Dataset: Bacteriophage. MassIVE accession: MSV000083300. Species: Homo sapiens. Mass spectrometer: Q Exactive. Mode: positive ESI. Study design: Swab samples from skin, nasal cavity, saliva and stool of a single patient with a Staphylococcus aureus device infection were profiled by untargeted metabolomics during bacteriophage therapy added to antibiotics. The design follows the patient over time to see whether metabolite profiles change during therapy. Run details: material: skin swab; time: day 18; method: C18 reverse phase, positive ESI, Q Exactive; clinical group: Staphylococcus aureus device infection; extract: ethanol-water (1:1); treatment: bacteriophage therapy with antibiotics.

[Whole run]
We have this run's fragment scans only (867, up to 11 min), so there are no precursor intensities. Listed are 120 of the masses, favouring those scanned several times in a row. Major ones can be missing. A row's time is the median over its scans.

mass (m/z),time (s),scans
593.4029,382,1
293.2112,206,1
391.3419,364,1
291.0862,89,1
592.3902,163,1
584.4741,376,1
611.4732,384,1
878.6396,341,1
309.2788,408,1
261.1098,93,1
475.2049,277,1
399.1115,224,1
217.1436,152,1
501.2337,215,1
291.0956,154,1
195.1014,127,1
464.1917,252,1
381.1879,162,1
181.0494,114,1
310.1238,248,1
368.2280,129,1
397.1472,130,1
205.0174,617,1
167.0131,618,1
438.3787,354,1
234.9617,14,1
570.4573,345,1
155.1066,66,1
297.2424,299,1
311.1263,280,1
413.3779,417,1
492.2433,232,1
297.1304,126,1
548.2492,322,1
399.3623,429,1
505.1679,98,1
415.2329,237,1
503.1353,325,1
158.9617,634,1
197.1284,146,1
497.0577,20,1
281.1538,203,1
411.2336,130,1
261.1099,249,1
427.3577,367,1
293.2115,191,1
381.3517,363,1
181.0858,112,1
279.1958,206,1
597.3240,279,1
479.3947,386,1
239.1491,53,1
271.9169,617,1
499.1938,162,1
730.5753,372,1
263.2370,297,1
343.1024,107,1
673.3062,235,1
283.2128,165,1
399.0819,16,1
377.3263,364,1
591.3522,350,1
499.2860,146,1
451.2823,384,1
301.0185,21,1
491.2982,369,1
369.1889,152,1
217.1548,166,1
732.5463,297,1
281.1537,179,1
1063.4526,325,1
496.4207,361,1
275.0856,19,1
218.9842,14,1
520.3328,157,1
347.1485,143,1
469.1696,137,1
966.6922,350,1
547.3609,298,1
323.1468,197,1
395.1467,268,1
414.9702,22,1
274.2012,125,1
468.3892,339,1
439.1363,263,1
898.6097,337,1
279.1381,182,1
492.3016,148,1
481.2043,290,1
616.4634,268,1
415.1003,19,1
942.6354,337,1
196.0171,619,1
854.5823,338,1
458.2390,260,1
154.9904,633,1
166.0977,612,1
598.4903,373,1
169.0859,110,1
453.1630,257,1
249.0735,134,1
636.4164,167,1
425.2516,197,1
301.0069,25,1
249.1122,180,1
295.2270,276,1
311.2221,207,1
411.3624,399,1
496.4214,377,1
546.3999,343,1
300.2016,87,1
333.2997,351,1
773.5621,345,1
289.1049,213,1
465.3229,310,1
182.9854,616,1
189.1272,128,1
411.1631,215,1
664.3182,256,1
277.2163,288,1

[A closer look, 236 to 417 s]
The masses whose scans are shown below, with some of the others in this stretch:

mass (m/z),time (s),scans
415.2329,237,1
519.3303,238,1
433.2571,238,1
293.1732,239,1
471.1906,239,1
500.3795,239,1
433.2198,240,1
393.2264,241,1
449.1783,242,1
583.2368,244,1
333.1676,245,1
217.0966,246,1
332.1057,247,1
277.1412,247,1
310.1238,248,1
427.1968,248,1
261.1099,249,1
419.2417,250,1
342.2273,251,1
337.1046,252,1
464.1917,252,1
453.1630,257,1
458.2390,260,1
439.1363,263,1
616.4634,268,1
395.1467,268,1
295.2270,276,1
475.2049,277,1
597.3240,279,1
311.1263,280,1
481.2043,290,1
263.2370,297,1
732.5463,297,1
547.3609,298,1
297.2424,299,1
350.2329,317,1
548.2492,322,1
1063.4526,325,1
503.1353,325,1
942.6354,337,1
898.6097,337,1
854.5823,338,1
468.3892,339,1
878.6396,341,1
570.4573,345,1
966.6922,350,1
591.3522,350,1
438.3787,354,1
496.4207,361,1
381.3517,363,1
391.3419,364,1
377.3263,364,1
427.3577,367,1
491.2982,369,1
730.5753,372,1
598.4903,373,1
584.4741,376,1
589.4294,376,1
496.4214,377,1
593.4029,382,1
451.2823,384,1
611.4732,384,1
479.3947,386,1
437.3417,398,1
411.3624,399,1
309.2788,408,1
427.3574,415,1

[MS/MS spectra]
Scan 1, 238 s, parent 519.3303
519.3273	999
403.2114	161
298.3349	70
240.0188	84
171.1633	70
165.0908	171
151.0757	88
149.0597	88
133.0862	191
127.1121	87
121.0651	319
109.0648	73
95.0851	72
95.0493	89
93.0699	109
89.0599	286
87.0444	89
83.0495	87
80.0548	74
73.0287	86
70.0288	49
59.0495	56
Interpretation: Low-mass fragments fit 151.0757 C9H11O2+, 133.0862 C6H13O3+, 127.1121 C8H15O+, 121.0651 C8H9O+, 109.0648 C7H9O+, 95.0851 C7H11+, 95.0493 C6H7O+, 93.0699 C7H9+, 89.0599 C4H9O2+, 87.0444 C4H7O2+, 83.0495 C5H7O+, 73.0287 C3H5O2+, 70.0288 C3H4NO+, 59.0495 C3H7O+.

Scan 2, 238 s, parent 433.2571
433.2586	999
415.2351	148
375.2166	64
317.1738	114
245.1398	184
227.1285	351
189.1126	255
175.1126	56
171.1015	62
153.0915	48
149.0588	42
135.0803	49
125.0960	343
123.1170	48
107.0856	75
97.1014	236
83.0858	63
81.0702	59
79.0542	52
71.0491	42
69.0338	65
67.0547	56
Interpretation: Best ion formula, uncertain: C23H38NaO6+. This scan alone may not settle the call.
Fragment ions:
67.0547 C5H7+
69.0338 C4H5O+
71.0491 C4H7O+
79.0542 C6H7+
81.0702 C6H9+
83.0858 C6H11+
97.1014 C7H13+
107.0856 C8H11+
123.1170 C9H15+
125.0960 C8H13O+
135.0803 C9H11O+
153.0915 C9H13O2+
171.1015 C9H15O3+
175.1126 C12H15O+
189.1126 C9H17O4+
227.1285 C12H19O4+
317.1738 C17H26NaO4+
433.2586 C23H38NaO6+ (precursor)

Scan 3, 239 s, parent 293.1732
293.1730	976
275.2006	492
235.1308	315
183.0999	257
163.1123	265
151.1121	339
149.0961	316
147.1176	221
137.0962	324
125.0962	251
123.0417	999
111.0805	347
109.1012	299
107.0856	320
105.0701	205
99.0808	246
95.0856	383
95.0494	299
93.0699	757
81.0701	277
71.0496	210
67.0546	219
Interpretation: Best ion formula, uncertain: C15H26NaO4+. This scan alone may not settle the call.
Fragment ions:
67.0546 C5H7+
71.0496 C4H7O+
81.0701 C6H9+
93.0699 C7H9+
95.0494 C6H7O+
95.0856 C7H11+
99.0808 C6H11O+
105.0701 C8H9+
107.0856 C8H11+
109.1012 C8H13+
111.0805 C7H11O+
123.0417 C5H8NaO2+
125.0962 C8H13O+
137.0962 C9H13O+
147.1176 C11H15+
149.0961 C10H13O+
151.1121 C10H15O+
163.1123 C11H15O+
183.0999 C8H16NaO3+
235.1308 C12H20NaO3+
293.1730 C15H26NaO4+ (precursor)

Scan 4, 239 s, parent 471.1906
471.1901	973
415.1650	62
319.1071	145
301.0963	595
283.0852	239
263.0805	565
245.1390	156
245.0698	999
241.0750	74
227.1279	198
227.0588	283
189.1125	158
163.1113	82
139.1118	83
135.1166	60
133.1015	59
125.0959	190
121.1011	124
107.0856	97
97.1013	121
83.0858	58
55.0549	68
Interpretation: Low-mass fragments fit 139.1118 C9H15O+, 135.1166 C10H15+, 133.1015 C10H13+, 125.0959 C8H13O+, 121.1011 C9H13+, 107.0856 C8H11+, 97.1013 C7H13+, 83.0858 C6H11+, 55.0549 C4H7+. Candidate ion formulas, none certain: C20H31N4O7S+ 0.14.

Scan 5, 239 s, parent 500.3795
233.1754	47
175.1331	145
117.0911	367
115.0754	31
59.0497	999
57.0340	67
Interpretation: Likely PPG (8), CC(O)COC(C)COC(C)COC(C)COC(C)COC(C)COC(C)COC(C)CO (C24H50O9, [M+NH4]+). Likely class: Organooxygen compounds.
Fragment ions:
57.0340 C3H5O+
59.0497 C3H7O+
117.0911 C6H13O2+
175.1331 C9H19O3+
233.1754 C12H25O4+
Chance of each structure for C24H50O9 [M+NH4]+:
72% PPG (8), CC(O)COC(C)COC(C)COC(C)COC(C)COC(C)COC(C)COC(C)CO
6% CC(O)COC(C)COC(C)COC(C)COCC(C)OCC(C)OCC(C)OCC(C)O
22% not listed

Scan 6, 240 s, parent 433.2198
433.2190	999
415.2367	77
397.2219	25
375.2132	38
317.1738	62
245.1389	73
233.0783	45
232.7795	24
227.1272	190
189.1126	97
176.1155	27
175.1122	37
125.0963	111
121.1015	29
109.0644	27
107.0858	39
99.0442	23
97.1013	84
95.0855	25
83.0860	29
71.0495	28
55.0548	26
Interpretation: Likely Forskolin, C=CC1(C)CC(=O)C2(O)C(C)(O1)C(OC(C)=O)C(O)C1C(C)(C)CCC(O)C12C or a close isomer (C22H34O7, [M+Na]+). This scan alone may not settle the call.
Fragment ions:
55.0548 C4H7+
71.0495 C4H7O+
83.0860 C6H11+
95.0855 C7H11+
97.1013 C7H13+
99.0442 C5H7O2+
107.0858 C8H11+
109.0644 C7H9O+
121.1015 C9H13+
125.0963 C8H13O+
175.1122 C12H15O+
189.1126 C9H17O4+
227.1272 C12H19O4+
233.0783 C11H14NaO4+
245.1389 C12H21O5+
317.1738 C17H26NaO4+
375.2132 C20H32NaO5+
397.2219 C21H33O7+
433.2190 C22H34NaO7+ (precursor)
Chance of each structure for C22H34O7 [M+Na]+:
43% Forskolin, C=CC1(C)CC(=O)C2(O)C(C)(O1)C(OC(C)=O)C(O)C1C(C)(C)CCC(O)C12C
11% Botcinin K, CCCCCC=CC(=O)OC1C(C)C2OC(=O)C(C)C(O)C2(C)OC1(C)C(C)=O
7% CCCC1C(=O)C2CCC3(C)CC(C)C(O3)C(O)C(O)C(C)C(=O)CC1OC2=O
4% nigakihemiacetal A, COC1=CC(C)C2CC3OC(O)CC4C(C)(O)C(OC)C(O)C(C2(C)C1=O)C34C
35% not listed

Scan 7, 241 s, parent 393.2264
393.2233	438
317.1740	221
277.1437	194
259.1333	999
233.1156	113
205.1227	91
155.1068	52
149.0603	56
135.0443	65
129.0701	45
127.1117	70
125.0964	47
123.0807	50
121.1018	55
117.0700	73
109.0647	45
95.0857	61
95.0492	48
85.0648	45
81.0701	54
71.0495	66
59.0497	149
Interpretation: Low-mass fragments fit 155.1068 C9H15O2+, 127.1117 C8H15O+, 123.0807 C8H11O+, 121.1018 C9H13+, 117.0700 C9H9+, 95.0857 C7H11+, 81.0701 C6H9+, 71.0495 C4H7O+, 59.0497 C3H7O+. Candidate ion formulas, none certain: C22H33O6+ 0.40.

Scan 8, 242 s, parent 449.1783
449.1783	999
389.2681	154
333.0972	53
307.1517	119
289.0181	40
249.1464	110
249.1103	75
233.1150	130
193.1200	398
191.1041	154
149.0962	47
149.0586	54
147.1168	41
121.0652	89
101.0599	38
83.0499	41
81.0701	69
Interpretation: Best ion formula, uncertain: C21H30NaO9+. This scan alone may not settle the call.
Fragment ions:
81.0701 C6H9+
83.0499 C5H7O+
101.0599 C5H9O2+
121.0652 C8H9O+
147.1168 C11H15+
149.0962 C10H13O+
191.1041 C10H16NaO2+
193.1200 C10H18NaO2+
233.1150 C12H18NaO3+
249.1103 C12H18NaO4+
249.1464 C13H22NaO3+
307.1517 C15H24NaO5+
449.1783 C21H30NaO9+ (precursor)

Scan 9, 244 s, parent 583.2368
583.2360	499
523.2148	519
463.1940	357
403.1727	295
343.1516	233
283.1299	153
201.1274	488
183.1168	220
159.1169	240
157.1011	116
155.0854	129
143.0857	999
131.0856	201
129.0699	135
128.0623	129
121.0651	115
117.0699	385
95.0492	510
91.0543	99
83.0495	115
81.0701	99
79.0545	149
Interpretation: Best ion formula, uncertain: C26H40NaO13+.
Fragment ions:
79.0545 C6H7+
81.0701 C6H9+
83.0495 C5H7O+
91.0543 C7H7+
95.0492 C6H7O+
117.0699 C9H9+
121.0651 C8H9O+
128.0623 C10H8+•
129.0699 C10H9+
131.0856 C10H11+
143.0857 C11H11+
155.0854 C12H11+
157.1011 C12H13+
159.1169 C12H15+
183.1168 C14H15+
201.1274 C14H17O+
283.1299 C16H20NaO3+
343.1516 C18H24NaO5+
403.1727 C20H28NaO7+
463.1940 C22H32NaO9+
523.2148 C24H36NaO11+
583.2360 C26H40NaO13+ (precursor)

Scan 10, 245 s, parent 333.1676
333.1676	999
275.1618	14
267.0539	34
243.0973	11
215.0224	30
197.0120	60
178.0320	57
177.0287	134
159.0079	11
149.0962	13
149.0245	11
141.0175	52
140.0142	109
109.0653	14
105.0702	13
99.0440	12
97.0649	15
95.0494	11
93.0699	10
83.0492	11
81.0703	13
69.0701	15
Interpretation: Best ion formula, uncertain: C17H26NaO5+. This scan alone may not settle the call.

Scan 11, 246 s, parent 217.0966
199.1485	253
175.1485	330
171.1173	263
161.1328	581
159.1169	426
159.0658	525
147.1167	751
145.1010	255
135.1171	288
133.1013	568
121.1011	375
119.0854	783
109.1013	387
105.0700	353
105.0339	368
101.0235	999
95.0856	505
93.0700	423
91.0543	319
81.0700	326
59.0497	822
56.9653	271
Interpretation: Low-mass fragments fit 145.1010 C11H13+, 133.1013 C10H13+, 121.1011 C9H13+, 119.0854 C9H11+, 109.1013 C8H13+, 105.0700 C8H9+, 95.0856 C7H11+, 93.0700 C7H9+, 91.0543 C7H7+, 81.0700 C6H9+, 59.0497 C3H7O+.

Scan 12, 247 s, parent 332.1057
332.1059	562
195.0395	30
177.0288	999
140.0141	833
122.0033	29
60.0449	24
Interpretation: Best ion formula, uncertain: C12H24NNaO4PS+.
Fragment ions:
177.0288 C4H11NaO4P+
332.1059 C12H24NNaO4PS+ (precursor)

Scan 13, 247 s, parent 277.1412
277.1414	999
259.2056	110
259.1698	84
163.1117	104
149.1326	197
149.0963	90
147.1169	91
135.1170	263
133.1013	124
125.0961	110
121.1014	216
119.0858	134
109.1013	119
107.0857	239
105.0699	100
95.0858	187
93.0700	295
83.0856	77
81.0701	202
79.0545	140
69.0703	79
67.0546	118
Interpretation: Ion C14H22NaO4+, likely [M+Na]+ of C14H22O4; structure open.
Fragment ions:
67.0546 C5H7+
69.0703 C5H9+
79.0545 C6H7+
81.0701 C6H9+
83.0856 C6H11+
93.0700 C7H9+
95.0858 C7H11+
105.0699 C8H9+
107.0857 C8H11+
109.1013 C8H13+
119.0858 C9H11+
121.1014 C9H13+
125.0961 C8H13O+
133.1013 C10H13+
135.1170 C10H15+
147.1169 C11H15+
149.0963 C10H13O+
149.1326 C11H17+
163.1117 C11H15O+
277.1414 C14H22NaO4+ (precursor)

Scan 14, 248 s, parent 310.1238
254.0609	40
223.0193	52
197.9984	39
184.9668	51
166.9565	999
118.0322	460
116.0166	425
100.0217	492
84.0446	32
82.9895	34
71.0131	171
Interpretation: Best ion formula, uncertain: C12H25NO4PS+.
Fragment ions:
100.0217 C4H6NS+
116.0166 C4H6NOS+
118.0322 C4H8NOS+
166.9565 C3H4O4PS+
223.0193 C7H12O4PS+
Chance of each structure for C12H24NO4PS [M+H]+:
13% CCCCOP(=O)(OCCCC)SC=CC(=O)NC (in silico)
87% not listed

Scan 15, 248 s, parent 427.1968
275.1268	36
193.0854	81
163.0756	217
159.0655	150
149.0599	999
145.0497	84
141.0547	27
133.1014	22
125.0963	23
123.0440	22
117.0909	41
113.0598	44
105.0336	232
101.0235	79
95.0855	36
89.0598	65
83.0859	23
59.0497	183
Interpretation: Best ion formula, uncertain: C21H31O9+. This ion alone may not settle the call.
Fragment ions:
59.0497 C3H7O+
89.0598 C4H9O2+
101.0235 C4H5O3+
105.0336 C7H5O+
113.0598 C6H9O2+
117.0909 C6H13O2+
145.0497 C6H9O4+
149.0599 C9H9O2+
159.0655 C7H11O4+
163.0756 C10H11O2+
193.0854 C11H13O3+

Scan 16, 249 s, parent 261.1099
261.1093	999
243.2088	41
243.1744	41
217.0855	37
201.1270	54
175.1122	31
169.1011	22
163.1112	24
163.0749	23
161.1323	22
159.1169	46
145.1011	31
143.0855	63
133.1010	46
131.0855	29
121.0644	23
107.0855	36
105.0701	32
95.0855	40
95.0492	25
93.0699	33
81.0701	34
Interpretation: Ion C13H18NaO4+, likely [M+Na]+ of C13H18O4; structure open. This scan alone may not settle the call.
Fragment ions:
81.0701 C6H9+
93.0699 C7H9+
95.0492 C6H7O+
95.0855 C7H11+
105.0701 C8H9+
107.0855 C8H11+
121.0644 C8H9O+
131.0855 C10H11+
133.1010 C10H13+
143.0855 C11H11+
145.1011 C11H13+
159.1169 C12H15+
163.0749 C10H11O2+
163.1112 C11H15O+
169.1011 C13H13+
175.1122 C12H15O+
261.1093 C13H18NaO4+ (precursor)

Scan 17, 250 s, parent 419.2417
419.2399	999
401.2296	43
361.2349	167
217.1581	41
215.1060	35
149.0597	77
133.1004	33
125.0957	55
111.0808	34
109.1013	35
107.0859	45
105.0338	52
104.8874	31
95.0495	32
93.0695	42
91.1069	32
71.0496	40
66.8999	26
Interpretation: Best ion formula, uncertain: C22H36NaO6+. This scan alone may not settle the call.
Fragment ions:
71.0496 C4H7O+
93.0695 C7H9+
95.0495 C6H7O+
105.0338 C7H5O+
107.0859 C8H11+
109.1013 C8H13+
111.0808 C7H11O+
125.0957 C8H13O+
133.1004 C10H13+
149.0597 C9H9O2+
215.1060 C14H15O2+
217.1581 C15H21O+
361.2349 C20H34NaO4+
401.2296 C22H34NaO5+
419.2399 C22H36NaO6+ (precursor)

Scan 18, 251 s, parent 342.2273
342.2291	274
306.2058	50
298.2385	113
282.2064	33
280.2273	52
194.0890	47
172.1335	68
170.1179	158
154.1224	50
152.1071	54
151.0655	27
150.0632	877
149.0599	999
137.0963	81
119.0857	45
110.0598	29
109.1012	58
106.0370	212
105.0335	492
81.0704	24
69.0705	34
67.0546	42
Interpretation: Composition C18H32NO5+; not identified further. This scan alone may not settle the call.
Fragment ions:
67.0546 C5H7+
105.0335 C7H5O+
109.1012 C8H13+
119.0857 C9H11+
137.0963 C9H13O+
149.0599 C9H9O2+
152.1071 C9H14NO+
154.1224 C9H16NO+
170.1179 C9H16NO2+
172.1335 C9H18NO2+
280.2273 C17H30NO2+
298.2385 C17H32NO3+
306.2058 C18H28NO3+
342.2291 C18H32NO5+ (precursor)

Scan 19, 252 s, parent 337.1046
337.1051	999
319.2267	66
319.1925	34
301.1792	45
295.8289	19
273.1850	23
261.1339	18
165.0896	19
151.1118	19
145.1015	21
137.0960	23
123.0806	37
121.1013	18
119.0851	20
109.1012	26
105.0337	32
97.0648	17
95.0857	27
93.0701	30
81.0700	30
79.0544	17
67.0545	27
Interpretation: Best ion formula, uncertain: C18H18NaO5+.
Fragment ions:
67.0545 C5H7+
79.0544 C6H7+
81.0700 C6H9+
93.0701 C7H9+
95.0857 C7H11+
97.0648 C6H9O+
105.0337 C7H5O+
109.1012 C8H13+
119.0851 C9H11+
121.1013 C9H13+
123.0806 C8H11O+
137.0960 C9H13O+
145.1015 C11H13+
151.1118 C10H15O+
337.1051 C18H18NaO5+ (precursor)

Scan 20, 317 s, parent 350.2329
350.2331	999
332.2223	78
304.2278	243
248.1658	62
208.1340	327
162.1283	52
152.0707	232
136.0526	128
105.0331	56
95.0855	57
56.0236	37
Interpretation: Ion C20H32NO4+, likely [M+H]+ of C20H31NO4; structure open.
Fragment ions:
95.0855 C7H11+
105.0331 C7H5O+
136.0526 C8H8O2+•
152.0707 C8H10NO2+
162.1283 C11H16N+
208.1340 C12H18NO2+
304.2278 C19H30NO2+
332.2223 C20H30NO3+
350.2331 C20H32NO4+ (precursor)

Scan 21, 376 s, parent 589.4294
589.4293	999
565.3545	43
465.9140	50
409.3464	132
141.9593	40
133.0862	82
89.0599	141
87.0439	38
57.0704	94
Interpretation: Ion C30H62NaO9+, likely [M+Na]+ of C30H62O9; structure open. Likely class: Organooxygen compounds. This ion alone may not settle the call.
Fragment ions:
57.0704 C4H9+
87.0439 C4H7O2+
89.0599 C4H9O2+
133.0862 C6H13O3+
589.4293 C30H62NaO9+ (precursor)

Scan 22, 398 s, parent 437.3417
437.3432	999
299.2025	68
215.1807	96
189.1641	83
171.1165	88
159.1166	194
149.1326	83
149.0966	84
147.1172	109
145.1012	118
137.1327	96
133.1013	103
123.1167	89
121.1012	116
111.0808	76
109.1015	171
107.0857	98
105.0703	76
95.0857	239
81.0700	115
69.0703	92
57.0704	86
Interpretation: Composition C30H45O2+; not identified further. Likely class: Prenol lipids.
Fragment ions:
57.0704 C4H9+
69.0703 C5H9+
81.0700 C6H9+
95.0857 C7H11+
105.0703 C8H9+
107.0857 C8H11+
109.1015 C8H13+
111.0808 C7H11O+
121.1012 C9H13+
123.1167 C9H15+
133.1013 C10H13+
137.1327 C10H17+
145.1012 C11H13+
147.1172 C11H15+
149.0966 C10H13O+
149.1326 C11H17+
159.1166 C12H15+
171.1165 C13H15+
189.1641 C14H21+
437.3432 C30H45O2+ (precursor)

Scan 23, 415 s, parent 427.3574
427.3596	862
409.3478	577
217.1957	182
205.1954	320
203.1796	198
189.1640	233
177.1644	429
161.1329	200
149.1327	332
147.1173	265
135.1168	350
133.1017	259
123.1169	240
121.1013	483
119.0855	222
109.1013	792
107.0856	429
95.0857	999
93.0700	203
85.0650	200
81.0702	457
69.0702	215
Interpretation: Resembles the [M+H]+ spectrum of Dipterocarpol (CC(C)=CCCC(C)(O)C1CCC2(C)C1CCC1C3(C)CCC(=O)C(C)(C)C3CCC12C, m/z 443.3884); the precursor differs by -CH4. So [M+H]+ of C29H46O2. The formula is firmer than the structure.
Fragment ions:
69.0702 C5H9+
81.0702 C6H9+
93.0700 C7H9+
95.0857 C7H11+
107.0856 C8H11+
109.1013 C8H13+
119.0855 C9H11+
121.1013 C9H13+
123.1169 C9H15+
133.1017 C10H13+
135.1168 C10H15+
147.1173 C11H15+
149.1327 C11H17+
161.1329 C12H17+
177.1644 C13H21+
189.1640 C14H21+
203.1796 C15H23+
205.1954 C15H25+
217.1957 C16H25+
409.3478 C29H45O+
427.3596 C29H47O2+ (precursor)

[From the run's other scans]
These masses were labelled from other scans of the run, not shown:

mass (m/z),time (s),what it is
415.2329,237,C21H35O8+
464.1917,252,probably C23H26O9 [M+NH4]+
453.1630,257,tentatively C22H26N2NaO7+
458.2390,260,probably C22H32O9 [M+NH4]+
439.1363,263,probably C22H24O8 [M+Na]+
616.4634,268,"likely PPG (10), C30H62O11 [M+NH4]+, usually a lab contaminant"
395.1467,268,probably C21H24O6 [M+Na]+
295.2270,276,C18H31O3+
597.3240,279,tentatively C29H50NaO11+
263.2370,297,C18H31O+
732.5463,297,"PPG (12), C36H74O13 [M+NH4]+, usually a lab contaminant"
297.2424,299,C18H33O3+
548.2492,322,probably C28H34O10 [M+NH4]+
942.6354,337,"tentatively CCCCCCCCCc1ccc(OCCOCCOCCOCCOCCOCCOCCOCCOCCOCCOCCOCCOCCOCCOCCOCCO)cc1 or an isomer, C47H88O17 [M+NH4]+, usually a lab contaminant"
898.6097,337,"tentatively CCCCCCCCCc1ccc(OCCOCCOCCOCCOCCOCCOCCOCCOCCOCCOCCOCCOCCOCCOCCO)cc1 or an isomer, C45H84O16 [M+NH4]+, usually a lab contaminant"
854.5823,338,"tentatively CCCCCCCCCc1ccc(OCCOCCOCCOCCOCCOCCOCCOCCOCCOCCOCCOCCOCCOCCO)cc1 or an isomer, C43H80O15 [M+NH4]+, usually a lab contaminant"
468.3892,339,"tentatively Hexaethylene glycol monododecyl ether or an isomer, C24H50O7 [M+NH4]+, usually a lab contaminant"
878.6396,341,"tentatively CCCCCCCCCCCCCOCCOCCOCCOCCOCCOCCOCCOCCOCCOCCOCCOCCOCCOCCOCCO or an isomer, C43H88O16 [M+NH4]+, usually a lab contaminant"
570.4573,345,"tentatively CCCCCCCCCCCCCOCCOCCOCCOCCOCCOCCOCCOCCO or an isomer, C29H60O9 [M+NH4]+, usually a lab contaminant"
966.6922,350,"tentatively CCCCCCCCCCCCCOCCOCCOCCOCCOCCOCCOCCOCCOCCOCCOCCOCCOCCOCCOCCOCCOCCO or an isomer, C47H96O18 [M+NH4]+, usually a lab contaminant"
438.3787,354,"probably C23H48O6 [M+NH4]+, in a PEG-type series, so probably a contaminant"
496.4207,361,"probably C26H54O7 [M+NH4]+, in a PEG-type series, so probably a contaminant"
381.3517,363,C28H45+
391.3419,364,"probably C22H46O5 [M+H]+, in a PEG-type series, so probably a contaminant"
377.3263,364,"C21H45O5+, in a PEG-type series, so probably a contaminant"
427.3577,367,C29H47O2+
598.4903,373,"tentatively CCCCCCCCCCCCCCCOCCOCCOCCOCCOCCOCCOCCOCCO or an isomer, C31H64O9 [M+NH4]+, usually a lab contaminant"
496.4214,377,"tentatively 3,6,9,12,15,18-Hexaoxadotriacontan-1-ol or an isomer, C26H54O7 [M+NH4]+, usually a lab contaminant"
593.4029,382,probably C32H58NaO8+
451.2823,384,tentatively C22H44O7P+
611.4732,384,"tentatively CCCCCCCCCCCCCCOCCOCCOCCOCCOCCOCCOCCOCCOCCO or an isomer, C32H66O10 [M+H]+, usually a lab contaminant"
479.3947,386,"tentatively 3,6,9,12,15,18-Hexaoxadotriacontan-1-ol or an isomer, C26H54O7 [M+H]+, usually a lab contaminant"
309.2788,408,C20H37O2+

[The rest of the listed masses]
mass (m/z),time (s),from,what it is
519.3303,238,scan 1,not assigned
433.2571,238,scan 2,tentatively C23H38NaO6+
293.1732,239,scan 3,tentatively C15H26NaO4+
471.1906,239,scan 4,not assigned
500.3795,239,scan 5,"likely PPG (8), C24H50O9 [M+NH4]+, usually a lab contaminant"
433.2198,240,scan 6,"likely Forskolin or an isomer, C22H34O7 [M+Na]+"
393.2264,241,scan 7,not assigned
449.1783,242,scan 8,tentatively C21H30NaO9+
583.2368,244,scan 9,tentatively C26H40NaO13+
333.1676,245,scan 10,tentatively C17H26NaO5+
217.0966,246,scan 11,not assigned
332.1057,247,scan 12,tentatively C12H24NNaO4PS+
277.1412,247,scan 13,probably C14H22O4 [M+Na]+
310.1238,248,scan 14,tentatively C12H25NO4PS+
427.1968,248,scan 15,tentatively C21H31O9+
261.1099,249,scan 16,probably C13H18O4 [M+Na]+
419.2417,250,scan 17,tentatively C22H36NaO6+
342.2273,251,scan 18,probably C18H32NO5+
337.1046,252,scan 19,tentatively C18H18NaO5+
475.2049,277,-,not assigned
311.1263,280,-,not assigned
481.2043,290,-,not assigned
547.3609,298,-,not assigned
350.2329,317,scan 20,probably C20H31NO4 [M+H]+
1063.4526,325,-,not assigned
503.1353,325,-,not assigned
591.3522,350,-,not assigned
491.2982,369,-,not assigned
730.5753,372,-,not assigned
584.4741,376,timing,probably [M+NH4]+ of the molecule that gives 589.4294 (C30H62O9)
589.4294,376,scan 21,probably C30H62O9 [M+Na]+
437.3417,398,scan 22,C30H45O2+
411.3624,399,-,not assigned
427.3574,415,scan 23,probably C29H46O2 [M+H]+

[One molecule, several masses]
- At 376 s, 2 masses probably come from one molecule, C30H62O9: 589.4294 [M+Na]+ and 584.4741 [M+NH4]+.